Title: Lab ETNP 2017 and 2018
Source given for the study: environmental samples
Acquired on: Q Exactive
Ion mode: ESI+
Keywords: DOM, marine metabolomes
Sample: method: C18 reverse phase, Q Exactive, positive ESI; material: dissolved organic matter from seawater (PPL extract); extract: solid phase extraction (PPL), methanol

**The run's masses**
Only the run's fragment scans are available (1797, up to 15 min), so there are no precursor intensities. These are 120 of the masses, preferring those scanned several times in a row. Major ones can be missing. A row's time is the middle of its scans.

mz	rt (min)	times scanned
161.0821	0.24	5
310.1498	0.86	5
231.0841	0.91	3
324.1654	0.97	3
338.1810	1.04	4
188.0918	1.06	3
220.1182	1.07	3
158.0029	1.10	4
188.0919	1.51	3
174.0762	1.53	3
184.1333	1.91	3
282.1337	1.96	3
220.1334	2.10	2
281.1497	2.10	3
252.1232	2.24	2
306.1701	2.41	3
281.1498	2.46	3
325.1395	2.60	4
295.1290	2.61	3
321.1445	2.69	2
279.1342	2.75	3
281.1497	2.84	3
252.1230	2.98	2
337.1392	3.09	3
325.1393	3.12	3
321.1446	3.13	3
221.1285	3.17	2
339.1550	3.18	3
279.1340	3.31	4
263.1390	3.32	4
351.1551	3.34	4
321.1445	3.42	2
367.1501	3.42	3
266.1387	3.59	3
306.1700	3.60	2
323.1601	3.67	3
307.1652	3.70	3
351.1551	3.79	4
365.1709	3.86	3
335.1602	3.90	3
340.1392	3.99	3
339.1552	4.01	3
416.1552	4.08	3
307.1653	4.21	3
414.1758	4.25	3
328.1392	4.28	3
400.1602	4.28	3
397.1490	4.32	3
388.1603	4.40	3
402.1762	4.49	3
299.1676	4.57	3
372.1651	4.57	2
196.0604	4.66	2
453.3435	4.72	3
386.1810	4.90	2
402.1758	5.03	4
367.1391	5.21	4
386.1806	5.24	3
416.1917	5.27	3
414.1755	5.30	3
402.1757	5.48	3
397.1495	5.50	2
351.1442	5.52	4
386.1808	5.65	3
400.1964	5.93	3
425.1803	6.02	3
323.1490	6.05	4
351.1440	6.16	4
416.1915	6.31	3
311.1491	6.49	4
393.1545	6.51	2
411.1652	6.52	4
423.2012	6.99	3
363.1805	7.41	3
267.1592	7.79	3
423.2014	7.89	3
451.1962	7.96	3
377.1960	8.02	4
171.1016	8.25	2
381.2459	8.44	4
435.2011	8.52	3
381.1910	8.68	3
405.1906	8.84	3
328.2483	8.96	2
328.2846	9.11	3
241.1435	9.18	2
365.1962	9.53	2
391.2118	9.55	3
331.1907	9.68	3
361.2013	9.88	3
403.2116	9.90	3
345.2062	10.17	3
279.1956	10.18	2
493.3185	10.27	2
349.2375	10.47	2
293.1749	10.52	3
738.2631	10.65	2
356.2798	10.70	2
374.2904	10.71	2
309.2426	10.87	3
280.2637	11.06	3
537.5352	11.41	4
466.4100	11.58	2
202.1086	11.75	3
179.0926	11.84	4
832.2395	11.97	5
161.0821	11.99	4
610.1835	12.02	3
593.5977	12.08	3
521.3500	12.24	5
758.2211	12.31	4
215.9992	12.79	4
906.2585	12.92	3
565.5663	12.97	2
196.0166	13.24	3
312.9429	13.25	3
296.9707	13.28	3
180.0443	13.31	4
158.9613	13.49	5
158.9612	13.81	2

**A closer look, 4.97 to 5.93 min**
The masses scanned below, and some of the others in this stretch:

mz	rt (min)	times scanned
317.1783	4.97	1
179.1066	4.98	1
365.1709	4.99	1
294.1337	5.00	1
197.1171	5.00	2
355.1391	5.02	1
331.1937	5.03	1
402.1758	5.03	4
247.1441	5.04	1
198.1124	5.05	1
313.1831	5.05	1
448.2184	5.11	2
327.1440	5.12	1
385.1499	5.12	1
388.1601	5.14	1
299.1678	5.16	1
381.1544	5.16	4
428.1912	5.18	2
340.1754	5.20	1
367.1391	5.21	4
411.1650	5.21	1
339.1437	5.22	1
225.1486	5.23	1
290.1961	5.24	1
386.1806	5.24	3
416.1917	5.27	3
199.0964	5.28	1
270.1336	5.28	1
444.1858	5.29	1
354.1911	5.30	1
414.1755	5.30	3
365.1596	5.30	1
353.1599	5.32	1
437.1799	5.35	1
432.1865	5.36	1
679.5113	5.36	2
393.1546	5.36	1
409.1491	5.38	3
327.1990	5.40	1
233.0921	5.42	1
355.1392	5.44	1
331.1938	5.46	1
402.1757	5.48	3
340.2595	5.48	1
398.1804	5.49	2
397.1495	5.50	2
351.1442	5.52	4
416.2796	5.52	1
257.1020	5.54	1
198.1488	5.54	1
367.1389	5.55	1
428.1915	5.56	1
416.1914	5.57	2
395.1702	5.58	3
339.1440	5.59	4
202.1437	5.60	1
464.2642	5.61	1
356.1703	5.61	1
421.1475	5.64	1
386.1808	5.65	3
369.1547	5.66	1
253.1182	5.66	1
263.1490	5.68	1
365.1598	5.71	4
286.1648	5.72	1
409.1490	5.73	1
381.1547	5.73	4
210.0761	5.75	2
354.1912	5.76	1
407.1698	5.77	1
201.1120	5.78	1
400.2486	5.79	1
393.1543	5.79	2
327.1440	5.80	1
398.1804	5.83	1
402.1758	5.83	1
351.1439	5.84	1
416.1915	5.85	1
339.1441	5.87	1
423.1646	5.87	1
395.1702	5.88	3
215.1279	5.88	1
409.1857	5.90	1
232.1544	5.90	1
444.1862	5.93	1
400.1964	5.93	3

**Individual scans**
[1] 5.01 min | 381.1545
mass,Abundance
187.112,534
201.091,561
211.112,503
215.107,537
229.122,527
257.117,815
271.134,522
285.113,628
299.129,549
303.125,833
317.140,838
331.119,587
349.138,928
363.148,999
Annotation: Likely formula C19H24O8 ([M+H]+, ion C19H25O8+). (p = 0.92).
Peak formulas, by exact mass:
- 187.112 C13H15O+ (C6H10O7 lost)
- 201.091 C13H13O2+ (C6H12O6 lost)
- 211.112 C15H15O+ (C4H10O7 lost)
- 215.107 C14H15O2+ (C5H10O6 lost)
- 229.122 C15H17O2+ (C4H8O6 lost)
- 257.117 C16H17O3+ (C3H8O5 lost)
- 271.134 C17H19O3+ (C2H6O5 lost)
- 285.113 C17H17O4+
- 299.129 C18H19O4+
- 331.119 C18H19O6+

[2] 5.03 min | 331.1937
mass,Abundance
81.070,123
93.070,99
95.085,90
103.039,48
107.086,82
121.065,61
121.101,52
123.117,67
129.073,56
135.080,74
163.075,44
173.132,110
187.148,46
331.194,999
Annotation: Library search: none. Tentative formulas, best first: C17H31O4S+ 0.61. The first would be C17H30O4S as [M+H]+. Assuming C17H31O4S+: fragment formulas: 187.148 C14H19+, 173.132 C13H17+, 163.075 C10H11O2+, 135.080 C9H11O+, 129.073 C7H13S+, 123.117 C9H15+, 121.101 C9H13+, 121.065 C8H9O+, 107.086 C8H11+, 103.039 C4H7O3+, 95.085 C7H11+, 93.070 C7H9+, 81.070 C6H9+.

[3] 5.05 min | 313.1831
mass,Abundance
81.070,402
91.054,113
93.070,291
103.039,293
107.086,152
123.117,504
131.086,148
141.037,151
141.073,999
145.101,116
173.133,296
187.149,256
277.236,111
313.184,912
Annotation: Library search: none. Tentative formulas, best first: C17H29O3S+ 0.51. Assuming C17H29O3S+: assigned product ions: 187.149 C14H19+, 173.133 C13H17+, 145.101 C11H13+, 141.073 C8H13S+, 141.037 C7H9OS+, 131.086 C10H11+, 123.117 C9H15+, 107.086 C8H11+, 103.039 C4H7O3+, 93.070 C7H9+, 91.054 C7H7+, 81.070 C6H9+.

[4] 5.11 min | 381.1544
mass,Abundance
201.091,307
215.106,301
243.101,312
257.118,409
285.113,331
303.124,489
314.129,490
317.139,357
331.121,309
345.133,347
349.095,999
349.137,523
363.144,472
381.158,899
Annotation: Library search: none. No formula scored well. Neutral losses: H2O to 363.144, 2 H2O to 345.133, CH2O2 + H2O to 317.139, C6H12O6 to 201.091.

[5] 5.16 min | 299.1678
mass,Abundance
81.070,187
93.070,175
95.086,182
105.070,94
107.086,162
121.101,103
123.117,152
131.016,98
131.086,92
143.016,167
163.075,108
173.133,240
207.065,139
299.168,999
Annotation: Best ion formula, uncertain: C16H27O3S+. This scan alone may not settle the call. (p = 0.73).
Peak formulas, by exact mass:
- 81.070 C6H9+
- 93.070 C7H9+
- 95.086 C7H11+
- 105.070 C8H9+ (C8H18O3S lost)
- 107.086 C8H11+ (C8H16O3S lost)
- 121.101 C9H13+ (C7H14O3S lost)
- 123.117 C9H15+ (C7H12O3S lost)
- 131.016 C5H7O2S+ (C11H20O lost)
- 131.086 C10H11+
- 143.016 C6H7O2S+ (C10H20O lost)
- 163.075 C10H11O2+
- 173.133 C13H17+
- 299.168 C16H27O3S+ (precursor)

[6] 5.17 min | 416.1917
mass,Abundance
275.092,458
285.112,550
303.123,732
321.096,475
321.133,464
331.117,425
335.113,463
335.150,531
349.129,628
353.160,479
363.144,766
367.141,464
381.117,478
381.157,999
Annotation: Likely formula C19H26O9 ([M+NH4]+, ion C19H30NO9+). (p = 0.96).
Peak formulas, by exact mass:
- 285.112 C17H17O4+
- 303.123 C17H19O5+
- 321.096 C16H17O7+
- 321.133 C17H21O6+
- 331.117 C18H19O6+
- 335.113 C17H19O7+
- 335.150 C18H23O6+
- 349.129 C18H21O7+
- 353.160 C18H25O7+ (CH5NO2 lost)
- 363.144 C19H23O7+ (2 H2O + NH3 lost)

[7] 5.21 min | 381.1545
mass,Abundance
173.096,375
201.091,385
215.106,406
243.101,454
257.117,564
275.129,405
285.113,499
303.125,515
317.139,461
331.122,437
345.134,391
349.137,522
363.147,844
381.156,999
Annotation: Likely formula C19H24O8 ([M+H]+, ion C19H25O8+). (p = 0.91).
Peak formulas, by exact mass:
- 173.096 C12H13O+
- 201.091 C13H13O2+ (C6H12O6 lost)
- 215.106 C14H15O2+ (C5H10O6 lost)
- 243.101 C15H15O3+ (C4H10O5 lost)
- 257.117 C16H17O3+ (C3H8O5 lost)
- 275.129 C16H19O4+ (C3H6O4 lost)
- 285.113 C17H17O4+
- 317.139 C18H21O5+ (CH2O2 + H2O lost)
- 345.134 C19H21O6+ (2 H2O lost)
- 381.156 C19H25O8+ (precursor)

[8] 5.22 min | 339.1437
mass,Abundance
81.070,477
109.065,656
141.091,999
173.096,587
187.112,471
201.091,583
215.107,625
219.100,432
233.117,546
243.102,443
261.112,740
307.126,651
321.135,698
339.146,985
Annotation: Likely formula C17H22O7 ([M+H]+, ion C17H23O7+). (p = 0.89).
Peak formulas, by exact mass:
- 81.070 C6H9+
- 109.065 C7H9O+
- 141.091 C8H13O2+ (C9H10O5 lost)
- 173.096 C12H13O+ (C5H10O6 lost)
- 187.112 C13H15O+ (C4H8O6 lost)
- 201.091 C13H13O2+ (C4H10O5 lost)
- 215.107 C14H15O2+ (C3H8O5 lost)
- 233.117 C14H17O3+ (C3H6O4 lost)
- 243.102 C15H15O3+
- 261.112 C15H17O4+ (C2H6O3 lost)
- 339.146 C17H23O7+ (precursor)

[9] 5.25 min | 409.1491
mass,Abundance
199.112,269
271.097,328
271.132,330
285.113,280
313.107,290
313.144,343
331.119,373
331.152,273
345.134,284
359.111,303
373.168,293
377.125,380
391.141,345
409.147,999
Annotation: Likely formula C20H24O9 ([M+H]+, ion C20H25O9+). (p = 0.89).
Peak formulas, by exact mass:
- 199.112 C14H15O+
- 271.097 C16H15O4+ (C4H10O5 lost)
- 271.132 C17H19O3+ (C3H6O6 lost)
- 285.113 C17H17O4+ (C3H8O5 lost)
- 313.107 C18H17O5+
- 313.144 C19H21O4+ (CH4O5 lost)
- 331.119 C18H19O6+ (C2H6O3 lost)
- 345.134 C19H21O6+ (CH2O2 + H2O lost)
- 409.147 C20H25O9+ (precursor)

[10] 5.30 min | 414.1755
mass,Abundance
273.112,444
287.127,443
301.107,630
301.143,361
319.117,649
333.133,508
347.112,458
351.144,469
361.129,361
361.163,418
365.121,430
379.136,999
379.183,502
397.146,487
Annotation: The ion is C19H28NO9+. (p = 1.00).
Peak formulas, by exact mass:
- 273.112 C16H17O4+
- 287.127 C17H19O4+
- 301.107 C17H17O5+
- 301.143 C18H21O4+
- 319.117 C17H19O6+
- 333.133 C18H21O6+
- 347.112 C18H19O7+
- 351.144 C18H23O7+ (CH5NO2 lost)
- 361.129 C19H21O7+ (2 H2O + NH3 lost)

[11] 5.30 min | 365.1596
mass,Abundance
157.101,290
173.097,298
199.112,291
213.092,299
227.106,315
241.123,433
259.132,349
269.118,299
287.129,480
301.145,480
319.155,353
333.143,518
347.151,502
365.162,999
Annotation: Likely formula C19H24O7 ([M+H]+, ion C19H25O7+). (p = 0.95).
Peak formulas, by exact mass:
- 157.101 C12H13+
- 173.097 C12H13O+ (C7H12O6 lost)
- 199.112 C14H15O+ (C5H10O6 lost)
- 213.092 C14H13O2+ (C5H12O5 lost)
- 227.106 C15H15O2+ (C4H10O5 lost)
- 241.123 C16H17O2+ (C3H8O5 lost)
- 269.118 C17H17O3+
- 287.129 C17H19O4+ (C2H6O3 lost)
- 301.145 C18H21O4+ (CH2O2 + H2O lost)
- 319.155 C18H23O5+ (CH2O2 lost)
- 365.162 C19H25O7+ (precursor)

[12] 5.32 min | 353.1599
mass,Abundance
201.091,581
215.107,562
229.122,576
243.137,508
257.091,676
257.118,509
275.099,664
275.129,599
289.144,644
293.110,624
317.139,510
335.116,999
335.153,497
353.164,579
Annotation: Likely formula C18H24O7 ([M+H]+, ion C18H25O7+). (p = 0.91).
Peak formulas, by exact mass:
- 201.091 C13H13O2+ (C5H12O5 lost)
- 215.107 C14H15O2+ (C4H10O5 lost)
- 229.122 C15H17O2+ (C3H8O5 lost)
- 243.137 C16H19O2+ (C2H6O5 lost)
- 257.118 C16H17O3+
- 275.129 C16H19O4+ (C2H6O3 lost)
- 289.144 C17H21O4+ (CH2O2 + H2O lost)
- 317.139 C18H21O5+ (2 H2O lost)

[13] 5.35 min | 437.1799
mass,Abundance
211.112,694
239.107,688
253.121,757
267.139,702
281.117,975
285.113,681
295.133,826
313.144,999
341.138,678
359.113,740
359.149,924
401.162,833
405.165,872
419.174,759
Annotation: Likely formula C22H28O9 ([M+H]+, ion C22H29O9+). (p = 0.86).
Peak formulas, by exact mass:
- 211.112 C15H15O+
- 239.107 C16H15O2+ (C6H14O7 lost)
- 267.139 C18H19O2+ (C4H10O7 lost)
- 285.113 C17H17O4+ (C5H12O5 lost)
- 295.133 C19H19O3+
- 313.144 C19H21O4+ (C3H8O5 lost)
- 341.138 C20H21O5+
- 359.113 C19H19O7+
- 359.149 C20H23O6+ (C2H6O3 lost)

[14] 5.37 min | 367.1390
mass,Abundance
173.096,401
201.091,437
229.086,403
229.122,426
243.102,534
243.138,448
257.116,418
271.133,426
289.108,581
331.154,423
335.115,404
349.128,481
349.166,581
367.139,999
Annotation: The ion is C18H23O8+. (p = 0.91).
Peak formulas, by exact mass:
- 173.096 C12H13O+ (C6H10O7 lost)
- 201.091 C13H13O2+ (C5H10O6 lost)
- 229.086 C14H13O3+ (C4H10O5 lost)
- 229.122 C15H17O2+ (C3H6O6 lost)
- 243.102 C15H15O3+ (C3H8O5 lost)
- 243.138 C16H19O2+ (C2H4O6 lost)
- 257.116 C16H17O3+ (C2H6O5 lost)
- 271.133 C17H19O3+ (CH4O5 lost)
- 289.108 C16H17O5+ (C2H6O3 lost)
- 349.128 C18H21O7+ (H2O lost)
- 367.139 C18H23O8+ (precursor)

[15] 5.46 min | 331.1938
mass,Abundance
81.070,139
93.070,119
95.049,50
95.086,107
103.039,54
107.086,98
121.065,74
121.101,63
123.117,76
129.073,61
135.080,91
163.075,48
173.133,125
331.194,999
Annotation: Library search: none. Tentative formulas, best first: C17H31O4S+ 0.59. The first would be C17H30O4S as [M+H]+. Assuming C17H31O4S+: fragments: 173.133 C13H17+, 163.075 C10H11O2+, 135.080 C9H11O+, 129.073 C7H13S+, 123.117 C9H15+, 121.101 C9H13+, 121.065 C8H9O+, 107.086 C8H11+, 103.039 C4H7O3+, 95.086 C7H11+, 95.049 C6H7O+, 93.070 C7H9+, 81.070 C6H9+.

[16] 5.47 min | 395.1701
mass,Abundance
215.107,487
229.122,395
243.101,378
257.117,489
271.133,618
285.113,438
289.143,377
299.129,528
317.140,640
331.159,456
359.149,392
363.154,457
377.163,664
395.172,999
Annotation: Likely formula C20H26O8 ([M+H]+, ion C20H27O8+). (p = 0.95).
Peak formulas, by exact mass:
- 215.107 C14H15O2+ (C6H12O6 lost)
- 229.122 C15H17O2+ (C5H10O6 lost)
- 243.101 C15H15O3+ (C5H12O5 lost)
- 257.117 C16H17O3+ (C4H10O5 lost)
- 271.133 C17H19O3+ (C3H8O5 lost)
- 285.113 C17H17O4+
- 289.143 C17H21O4+ (C3H6O4 lost)
- 299.129 C18H19O4+
- 317.140 C18H21O5+ (C2H6O3 lost)
- 359.149 C20H23O6+ (2 H2O lost)
- 395.172 C20H27O8+ (precursor)

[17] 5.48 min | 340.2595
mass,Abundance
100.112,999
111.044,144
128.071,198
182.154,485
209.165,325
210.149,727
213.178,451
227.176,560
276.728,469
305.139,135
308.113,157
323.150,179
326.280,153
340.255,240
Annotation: Best ion formula, uncertain: C18H34N3O3+. (p = 0.50).
Peak formulas, by exact mass:
- 100.112 C6H14N+
- 111.044 C6H7O2+
- 128.071 C6H10NO2+
- 182.154 C11H20NO+ (C7H14N2O2 lost)
- 209.165 C12H21N2O+ (C6H13NO2 lost)
- 210.149 C12H20NO2+ (C6H14N2O lost)
- 227.176 C12H23N2O2+ (C6H11NO lost)

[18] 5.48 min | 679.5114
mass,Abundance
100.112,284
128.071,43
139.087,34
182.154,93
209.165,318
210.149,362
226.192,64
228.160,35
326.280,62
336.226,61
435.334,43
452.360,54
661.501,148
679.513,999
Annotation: Tentatively O=C1CCCCC(=O)NCCCCCCNC(=O)CCCCC(=O)NCCCCCCNC(=O)CCCCC(=O)NCCCCCCN1 or a related isomer (C36H66N6O6, [M+H]+). (p = 0.51). Class: Lactams.
Peak formulas, by exact mass:
- 100.112 C6H14N+
- 128.071 C6H10NO2+
- 139.087 C7H11N2O+
- 182.154 C11H20NO+
- 209.165 C12H21N2O+
- 210.149 C12H20NO2+
- 226.192 C12H24N3O+
- 228.160 C12H22NO3+
- 326.280 C18H36N3O2+
- 435.334 C24H43N4O3+
- 452.360 C24H46N5O3+
- 661.501 C36H65N6O5+ (H2O lost)
- 679.513 C36H67N6O6+ (precursor)
Ranked candidates for C36H66N6O6 [M+H]+:
- O=C1CCCCC(=O)NCCCCCCNC(=O)CCCCC(=O)NCCCCCCNC(=O)CCCCC(=O)NCCCCCCN1 0.35
- something else 0.65

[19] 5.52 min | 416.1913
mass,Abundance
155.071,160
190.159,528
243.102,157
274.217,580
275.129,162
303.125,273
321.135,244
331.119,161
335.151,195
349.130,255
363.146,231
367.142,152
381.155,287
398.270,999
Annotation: The ion is C19H30NO9+.

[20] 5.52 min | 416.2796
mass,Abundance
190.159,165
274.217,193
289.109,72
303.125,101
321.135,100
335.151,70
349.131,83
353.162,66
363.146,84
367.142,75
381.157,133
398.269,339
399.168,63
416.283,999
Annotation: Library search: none. Tentative formulas, best first: C25H38NO4+ 0.81. The first would be C25H37NO4 as [M+H]+. Assuming C25H38NO4+: fragment formulas: 398.269 C25H36NO3+, 274.217 C18H28NO+, 190.159 C13H20N+. Neutral losses: H2O to 398.269.

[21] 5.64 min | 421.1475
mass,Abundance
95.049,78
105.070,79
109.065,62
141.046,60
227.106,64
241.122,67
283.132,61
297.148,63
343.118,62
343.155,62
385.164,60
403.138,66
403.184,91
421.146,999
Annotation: Best ion formula, uncertain: C19H26NaO9+. (p = 0.54).
Peak formulas, by exact mass:
- 95.049 C6H7O+
- 105.070 C8H9+
- 109.065 C7H9O+
- 227.106 C15H15O2+
- 241.122 C16H17O2+
- 283.132 C16H20NaO3+ (C3H6O6 lost)
- 343.118 C19H19O6+
- 403.138 C19H24NaO8+ (H2O lost)
- 421.146 C19H26NaO9+ (precursor)

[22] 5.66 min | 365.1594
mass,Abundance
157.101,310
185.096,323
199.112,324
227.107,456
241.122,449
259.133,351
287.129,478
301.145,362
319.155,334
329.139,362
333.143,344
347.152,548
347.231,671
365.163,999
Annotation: Likely formula C19H24O7 ([M+H]+, ion C19H25O7+). (p = 0.88).
Peak formulas, by exact mass:
- 157.101 C12H13+
- 185.096 C13H13O+ (C6H12O6 lost)
- 199.112 C14H15O+ (C5H10O6 lost)
- 227.107 C15H15O2+ (C4H10O5 lost)
- 241.122 C16H17O2+ (C3H8O5 lost)
- 259.133 C16H19O3+ (C3H6O4 lost)
- 287.129 C17H19O4+ (C2H6O3 lost)
- 301.145 C18H21O4+ (CH2O2 + H2O lost)
- 319.155 C18H23O5+ (CH2O2 lost)
- 329.139 C19H21O5+ (2 H2O lost)
- 365.163 C19H25O7+ (precursor)

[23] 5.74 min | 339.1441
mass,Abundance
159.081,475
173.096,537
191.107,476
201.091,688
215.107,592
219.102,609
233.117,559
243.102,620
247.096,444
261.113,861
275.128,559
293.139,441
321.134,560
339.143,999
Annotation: The ion is C17H23O7+. (p = 1.00).
Peak formulas, by exact mass:
- 159.081 C11H11O+ (C6H12O6 lost)
- 173.096 C12H13O+ (C5H10O6 lost)
- 191.107 C12H15O2+ (C5H8O5 lost)
- 201.091 C13H13O2+ (C4H10O5 lost)
- 215.107 C14H15O2+ (C3H8O5 lost)
- 219.102 C13H15O3+ (C4H8O4 lost)
- 233.117 C14H17O3+ (C3H6O4 lost)
- 243.102 C15H15O3+
- 247.096 C14H15O4+ (C3H8O3 lost)
- 261.113 C15H17O4+ (C2H6O3 lost)
- 275.128 C16H19O4+ (CH2O2 + H2O lost)
- 293.139 C16H21O5+ (CH2O2 lost)
- 321.134 C17H21O6+ (H2O lost)
- 339.143 C17H23O7+ (precursor)

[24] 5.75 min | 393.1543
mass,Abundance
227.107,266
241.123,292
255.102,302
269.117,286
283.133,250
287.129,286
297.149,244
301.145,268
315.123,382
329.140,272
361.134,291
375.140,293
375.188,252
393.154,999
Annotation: Likely formula C20H24O8 ([M+H]+, ion C20H25O8+). (p = 0.84).
Peak formulas, by exact mass:
- 227.107 C15H15O2+ (C5H10O6 lost)
- 241.123 C16H17O2+ (C4H8O6 lost)
- 255.102 C16H15O3+ (C4H10O5 lost)
- 269.117 C17H17O3+ (C3H8O5 lost)
- 283.133 C18H19O3+ (C2H6O5 lost)
- 287.129 C17H19O4+ (C3H6O4 lost)
- 297.149 C19H21O3+ (CH4O5 lost)
- 301.145 C18H21O4+ (C2H4O4 lost)
- 315.123 C18H19O5+ (C2H6O3 lost)
- 393.154 C20H25O8+ (precursor)

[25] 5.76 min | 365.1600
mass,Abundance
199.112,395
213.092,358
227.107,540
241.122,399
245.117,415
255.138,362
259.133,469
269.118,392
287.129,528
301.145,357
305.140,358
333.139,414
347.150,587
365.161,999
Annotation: The ion is C19H25O7+. (p = 1.00).
Peak formulas, by exact mass:
- 199.112 C14H15O+ (C5H10O6 lost)
- 213.092 C14H13O2+ (C5H12O5 lost)
- 227.107 C15H15O2+ (C4H10O5 lost)
- 241.122 C16H17O2+ (C3H8O5 lost)
- 245.117 C15H17O3+ (C4H8O4 lost)
- 255.138 C17H19O2+ (C2H6O5 lost)
- 259.133 C16H19O3+ (C3H6O4 lost)
- 269.118 C17H17O3+
- 287.129 C17H19O4+ (C2H6O3 lost)
- 301.145 C18H21O4+ (CH2O2 + H2O lost)
- 347.150 C19H23O6+ (H2O lost)
- 365.161 C19H25O7+ (precursor)

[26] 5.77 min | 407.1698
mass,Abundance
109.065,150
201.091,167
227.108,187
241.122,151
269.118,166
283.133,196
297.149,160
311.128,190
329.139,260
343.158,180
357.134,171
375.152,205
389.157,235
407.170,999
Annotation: Likely formula C21H26O8 ([M+H]+, ion C21H27O8+). (p = 0.83).
Peak formulas, by exact mass:
- 109.065 C7H9O+
- 201.091 C13H13O2+
- 227.108 C15H15O2+ (C6H12O6 lost)
- 241.122 C16H17O2+ (C5H10O6 lost)
- 269.118 C17H17O3+ (C4H10O5 lost)
- 283.133 C18H19O3+ (C3H8O5 lost)
- 297.149 C19H21O3+ (C2H6O5 lost)
- 311.128 C19H19O4+
- 329.139 C19H21O5+ (C2H6O3 lost)
- 357.134 C20H21O6+
- 407.170 C21H27O8+ (precursor)
Ranked candidates for C21H26O8 [M+H]+:
- Ailantinol A, COC(=O)C(C)C1CC(=O)OC2CC3C(C)=CC(=O)C(O)C3(C)C3C(=O)OCC213 0.15
- something else 0.85

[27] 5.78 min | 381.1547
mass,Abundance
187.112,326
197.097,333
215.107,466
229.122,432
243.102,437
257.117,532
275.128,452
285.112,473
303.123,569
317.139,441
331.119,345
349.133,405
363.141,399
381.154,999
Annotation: The ion is C19H25O8+. (p = 1.00).
Peak formulas, by exact mass:
- 187.112 C13H15O+ (C6H10O7 lost)
- 197.097 C14H13O+ (C5H12O7 lost)
- 215.107 C14H15O2+ (C5H10O6 lost)
- 229.122 C15H17O2+ (C4H8O6 lost)
- 243.102 C15H15O3+ (C4H10O5 lost)
- 257.117 C16H17O3+ (C3H8O5 lost)
- 275.128 C16H19O4+ (C3H6O4 lost)
- 285.112 C17H17O4+
- 303.123 C17H19O5+ (C2H6O3 lost)
- 317.139 C18H21O5+ (CH2O2 + H2O lost)
- 331.119 C18H19O6+
- 381.154 C19H25O8+ (precursor)

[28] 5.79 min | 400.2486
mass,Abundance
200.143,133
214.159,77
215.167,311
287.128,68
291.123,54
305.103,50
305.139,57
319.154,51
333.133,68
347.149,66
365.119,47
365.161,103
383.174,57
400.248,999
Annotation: Best ion formula, uncertain: C24H34NO4+. This scan alone may not settle the call.

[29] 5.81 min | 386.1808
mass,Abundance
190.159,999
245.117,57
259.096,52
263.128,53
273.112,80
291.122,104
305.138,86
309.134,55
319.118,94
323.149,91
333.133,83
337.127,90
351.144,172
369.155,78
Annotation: The ion is C18H28NO8+. (p = 0.99).
Peak formulas, by exact mass:
- 190.159 C13H20N+ (C5H8O8 lost)
- 245.117 C15H17O3+
- 259.096 C15H15O4+
- 263.128 C15H19O4+ (C3H9NO4 lost)
- 273.112 C16H17O4+
- 291.122 C16H19O5+
- 305.138 C17H21O5+
- 309.134 C16H21O6+ (C2H7NO2 lost)
- 319.118 C17H19O6+
- 323.149 C17H23O6+ (CH5NO2 lost)
- 333.133 C18H21O6+ (2 H2O + NH3 lost)
- 337.127 C17H21O7+
- 351.144 C18H23O7+ (H2O + NH3 lost)
- 369.155 C18H25O8+ (NH3 lost)

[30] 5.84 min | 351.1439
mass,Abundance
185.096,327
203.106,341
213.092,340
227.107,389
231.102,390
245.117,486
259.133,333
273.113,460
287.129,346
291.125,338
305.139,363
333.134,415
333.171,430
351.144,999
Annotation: The ion is C18H23O7+. (p = 0.99).
Peak formulas, by exact mass:
- 185.096 C13H13O+ (C5H10O6 lost)
- 203.106 C13H15O2+ (C5H8O5 lost)
- 213.092 C14H13O2+ (C4H10O5 lost)
- 227.107 C15H15O2+ (C3H8O5 lost)
- 231.102 C14H15O3+ (C4H8O4 lost)
- 245.117 C15H17O3+ (C3H6O4 lost)
- 259.133 C16H19O3+ (C2H4O4 lost)
- 273.113 C16H17O4+ (C2H6O3 lost)
- 287.129 C17H19O4+ (CH2O2 + H2O lost)
- 305.139 C17H21O5+ (CH2O2 lost)
- 333.134 C18H21O6+ (H2O lost)
- 351.144 C18H23O7+ (precursor)

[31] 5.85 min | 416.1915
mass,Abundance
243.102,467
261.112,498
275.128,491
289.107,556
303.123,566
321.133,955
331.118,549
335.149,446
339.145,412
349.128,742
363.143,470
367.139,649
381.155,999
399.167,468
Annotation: Likely formula C19H26O9 ([M+NH4]+, ion C19H30NO9+). (p = 0.96).
Peak formulas, by exact mass:
- 275.128 C16H19O4+
- 289.107 C16H17O5+
- 303.123 C17H19O5+
- 321.133 C17H21O6+
- 331.118 C18H19O6+
- 335.149 C18H23O6+
- 339.145 C17H23O7+ (C2H7NO2 lost)
- 349.128 C18H21O7+
- 363.143 C19H23O7+ (2 H2O + NH3 lost)
- 367.139 C18H23O8+
- 381.155 C19H25O8+ (H2O + NH3 lost)
- 399.167 C19H27O9+ (NH3 lost)

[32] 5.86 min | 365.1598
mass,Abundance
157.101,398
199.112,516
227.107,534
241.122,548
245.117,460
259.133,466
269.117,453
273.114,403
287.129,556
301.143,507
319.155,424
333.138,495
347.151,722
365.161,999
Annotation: Likely formula C19H24O7 ([M+H]+, ion C19H25O7+). (p = 0.87).
Peak formulas, by exact mass:
- 157.101 C12H13+
- 199.112 C14H15O+ (C5H10O6 lost)
- 227.107 C15H15O2+ (C4H10O5 lost)
- 241.122 C16H17O2+ (C3H8O5 lost)
- 245.117 C15H17O3+ (C4H8O4 lost)
- 259.133 C16H19O3+ (C3H6O4 lost)
- 269.117 C17H17O3+
- 273.114 C16H17O4+ (C3H8O3 lost)
- 287.129 C17H19O4+ (C2H6O3 lost)
- 301.143 C18H21O4+ (CH2O2 + H2O lost)
- 319.155 C18H23O5+ (CH2O2 lost)
- 347.151 C19H23O6+ (H2O lost)
- 365.161 C19H25O7+ (precursor)

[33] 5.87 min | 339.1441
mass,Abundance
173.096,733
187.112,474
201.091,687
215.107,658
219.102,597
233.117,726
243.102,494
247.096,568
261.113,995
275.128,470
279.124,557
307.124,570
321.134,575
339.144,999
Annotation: The ion is C17H23O7+. (p = 1.00).
Peak formulas, by exact mass:
- 173.096 C12H13O+ (C5H10O6 lost)
- 187.112 C13H15O+ (C4H8O6 lost)
- 201.091 C13H13O2+ (C4H10O5 lost)
- 215.107 C14H15O2+ (C3H8O5 lost)
- 219.102 C13H15O3+ (C4H8O4 lost)
- 233.117 C14H17O3+ (C3H6O4 lost)
- 243.102 C15H15O3+
- 247.096 C14H15O4+ (C3H8O3 lost)
- 261.113 C15H17O4+ (C2H6O3 lost)
- 275.128 C16H19O4+ (CH2O2 + H2O lost)
- 279.124 C15H19O5+ (C2H4O2 lost)
- 321.134 C17H21O6+ (H2O lost)
- 339.144 C17H23O7+ (precursor)

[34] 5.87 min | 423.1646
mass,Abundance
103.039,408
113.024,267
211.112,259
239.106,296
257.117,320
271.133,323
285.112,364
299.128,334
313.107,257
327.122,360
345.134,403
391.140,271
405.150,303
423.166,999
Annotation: The ion is C21H27O9+. (p = 1.00).
Peak formulas, by exact mass:
- 103.039 C4H7O3+
- 113.024 C5H5O3+
- 211.112 C15H15O+
- 239.106 C16H15O2+ (C5H12O7 lost)
- 257.117 C16H17O3+ (C5H10O6 lost)
- 271.133 C17H19O3+ (C4H8O6 lost)
- 285.112 C17H17O4+ (C4H10O5 lost)
- 299.128 C18H19O4+ (C3H8O5 lost)
- 313.107 C18H17O5+
- 327.122 C19H19O5+
- 345.134 C19H21O6+ (C2H6O3 lost)
- 391.140 C20H23O8+ (CH4O lost)
- 423.166 C21H27O9+ (precursor)

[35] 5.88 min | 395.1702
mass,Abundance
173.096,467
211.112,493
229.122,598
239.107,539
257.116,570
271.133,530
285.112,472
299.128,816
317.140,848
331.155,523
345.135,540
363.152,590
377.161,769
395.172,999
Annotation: Likely formula C20H26O8 ([M+H]+, ion C20H27O8+). (p = 0.94).
Peak formulas, by exact mass:
- 173.096 C12H13O+
- 211.112 C15H15O+ (C5H12O7 lost)
- 229.122 C15H17O2+ (C5H10O6 lost)
- 271.133 C17H19O3+ (C3H8O5 lost)
- 285.112 C17H17O4+
- 299.128 C18H19O4+
- 317.140 C18H21O5+ (C2H6O3 lost)
- 331.155 C19H23O5+ (CH2O2 + H2O lost)
- 345.135 C19H21O6+
- 377.161 C20H25O7+ (H2O lost)
- 395.172 C20H27O8+ (precursor)

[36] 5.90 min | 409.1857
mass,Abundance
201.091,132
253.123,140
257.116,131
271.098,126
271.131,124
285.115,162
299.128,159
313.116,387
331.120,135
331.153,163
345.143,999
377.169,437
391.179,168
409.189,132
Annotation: Likely formula C21H28O8 ([M+H]+, ion C21H29O8+).

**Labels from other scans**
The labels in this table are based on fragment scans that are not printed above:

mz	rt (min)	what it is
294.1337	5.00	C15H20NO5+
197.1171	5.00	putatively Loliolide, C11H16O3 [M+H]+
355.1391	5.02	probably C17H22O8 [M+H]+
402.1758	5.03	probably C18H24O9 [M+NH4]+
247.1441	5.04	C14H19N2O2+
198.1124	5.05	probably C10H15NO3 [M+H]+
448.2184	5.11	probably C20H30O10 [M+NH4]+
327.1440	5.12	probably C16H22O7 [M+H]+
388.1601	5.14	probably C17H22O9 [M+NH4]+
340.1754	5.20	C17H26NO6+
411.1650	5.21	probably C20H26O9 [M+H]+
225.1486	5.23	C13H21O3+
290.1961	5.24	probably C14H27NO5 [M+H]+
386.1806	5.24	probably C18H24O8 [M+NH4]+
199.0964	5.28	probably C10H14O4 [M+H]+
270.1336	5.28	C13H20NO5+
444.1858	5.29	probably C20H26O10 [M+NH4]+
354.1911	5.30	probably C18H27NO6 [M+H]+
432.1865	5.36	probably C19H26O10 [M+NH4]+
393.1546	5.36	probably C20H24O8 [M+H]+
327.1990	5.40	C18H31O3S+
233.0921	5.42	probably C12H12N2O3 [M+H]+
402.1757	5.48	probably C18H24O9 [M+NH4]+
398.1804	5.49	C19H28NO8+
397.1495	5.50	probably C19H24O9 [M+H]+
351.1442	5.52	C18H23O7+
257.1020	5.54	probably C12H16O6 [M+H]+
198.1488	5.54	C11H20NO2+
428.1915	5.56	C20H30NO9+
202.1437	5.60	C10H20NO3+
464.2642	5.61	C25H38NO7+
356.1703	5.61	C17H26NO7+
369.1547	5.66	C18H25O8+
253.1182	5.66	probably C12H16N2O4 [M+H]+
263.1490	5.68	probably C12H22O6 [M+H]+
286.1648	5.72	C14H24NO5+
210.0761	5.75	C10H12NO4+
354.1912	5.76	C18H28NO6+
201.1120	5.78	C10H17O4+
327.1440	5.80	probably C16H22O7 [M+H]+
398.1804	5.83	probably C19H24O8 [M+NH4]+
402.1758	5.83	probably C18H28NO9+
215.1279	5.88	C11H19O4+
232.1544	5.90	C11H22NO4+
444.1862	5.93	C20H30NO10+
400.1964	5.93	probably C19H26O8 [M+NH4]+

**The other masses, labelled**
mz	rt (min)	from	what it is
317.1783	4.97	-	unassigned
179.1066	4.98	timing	probably [M+H-H2O]+ of the molecule that gives 197.1171 (putatively Loliolide)
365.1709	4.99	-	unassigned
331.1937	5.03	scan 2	unassigned
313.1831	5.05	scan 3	unassigned
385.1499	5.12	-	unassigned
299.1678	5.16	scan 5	tentatively C16H27O3S+
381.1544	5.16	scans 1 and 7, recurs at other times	probably C19H24O8 [M+H]+ (perhaps background, or a peak's tail)
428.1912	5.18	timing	probably [M+NH4]+ of the molecule that gives 411.1650 (C20H26O9)
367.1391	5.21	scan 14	C18H23O8+
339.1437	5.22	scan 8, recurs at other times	probably C17H22O7 [M+H]+ (perhaps background, or a peak's tail)
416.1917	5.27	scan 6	probably C19H26O9 [M+NH4]+
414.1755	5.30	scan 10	C19H28NO9+
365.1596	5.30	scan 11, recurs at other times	probably C19H24O7 [M+H]+ (perhaps background, or a peak's tail)
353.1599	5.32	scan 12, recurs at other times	probably C18H24O7 [M+H]+ (perhaps background, or a peak's tail)
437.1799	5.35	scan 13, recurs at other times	probably C22H28O9 [M+H]+ (perhaps background, or a peak's tail)
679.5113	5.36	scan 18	tentatively O=C1CCCCC(=O)NCCCCCCNC(=O)CCCCC(=O)NCCCCCCNC(=O)CCCCC(=O)NCCCCCCN1 or an isomer, C36H66N6O6 [M+H]+, usually a lab contaminant
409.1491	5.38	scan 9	probably C20H24O9 [M+H]+
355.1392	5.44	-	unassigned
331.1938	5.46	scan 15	unassigned
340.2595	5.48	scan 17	tentatively C18H34N3O3+
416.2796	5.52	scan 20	unassigned
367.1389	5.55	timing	probably [M+H-H2O]+ of the molecule that gives 402.1757 (C18H24O9)
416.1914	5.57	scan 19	probably C19H30NO9+
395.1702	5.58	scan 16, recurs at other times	probably C20H26O8 [M+H]+ (perhaps background, or a peak's tail)
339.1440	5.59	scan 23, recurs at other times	C17H23O7+ (perhaps background, or a peak's tail)
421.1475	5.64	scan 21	tentatively C19H26NaO9+
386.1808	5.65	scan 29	C18H28NO8+
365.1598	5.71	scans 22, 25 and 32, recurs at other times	probably C19H24O7 [M+H]+ (perhaps background, or a peak's tail)
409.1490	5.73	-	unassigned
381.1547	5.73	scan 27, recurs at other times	C19H25O8+ (perhaps background, or a peak's tail)
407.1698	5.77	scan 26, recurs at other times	probably C21H26O8 [M+H]+ (perhaps background, or a peak's tail)
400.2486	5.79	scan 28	tentatively C24H34NO4+
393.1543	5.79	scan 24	probably C20H24O8 [M+H]+
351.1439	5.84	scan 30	C18H23O7+
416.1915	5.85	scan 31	probably C19H26O9 [M+NH4]+
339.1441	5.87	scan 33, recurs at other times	C17H23O7+ (perhaps background, or a peak's tail)
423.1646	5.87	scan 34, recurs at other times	C21H27O9+ (perhaps background, or a peak's tail)
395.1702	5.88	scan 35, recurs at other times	probably C20H26O8 [M+H]+ (perhaps background, or a peak's tail)
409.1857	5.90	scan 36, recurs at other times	probably C21H28O8 [M+H]+ (perhaps background, or a peak's tail)

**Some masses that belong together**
- At 5.00 min, 2 masses probably come from one molecule, putatively Loliolide (C11H16O3): 197.1171 [M+H]+ and 179.1066 [M+H-H2O]+.
- At 5.21 min, 2 masses probably come from one molecule, C20H26O9: 411.1650 [M+H]+ and 428.1912 [M+NH4]+.
- At 5.48 min, 2 masses probably come from one molecule, C18H24O9: 402.1757 [M+NH4]+ and 367.1389 [M+H-H2O]+.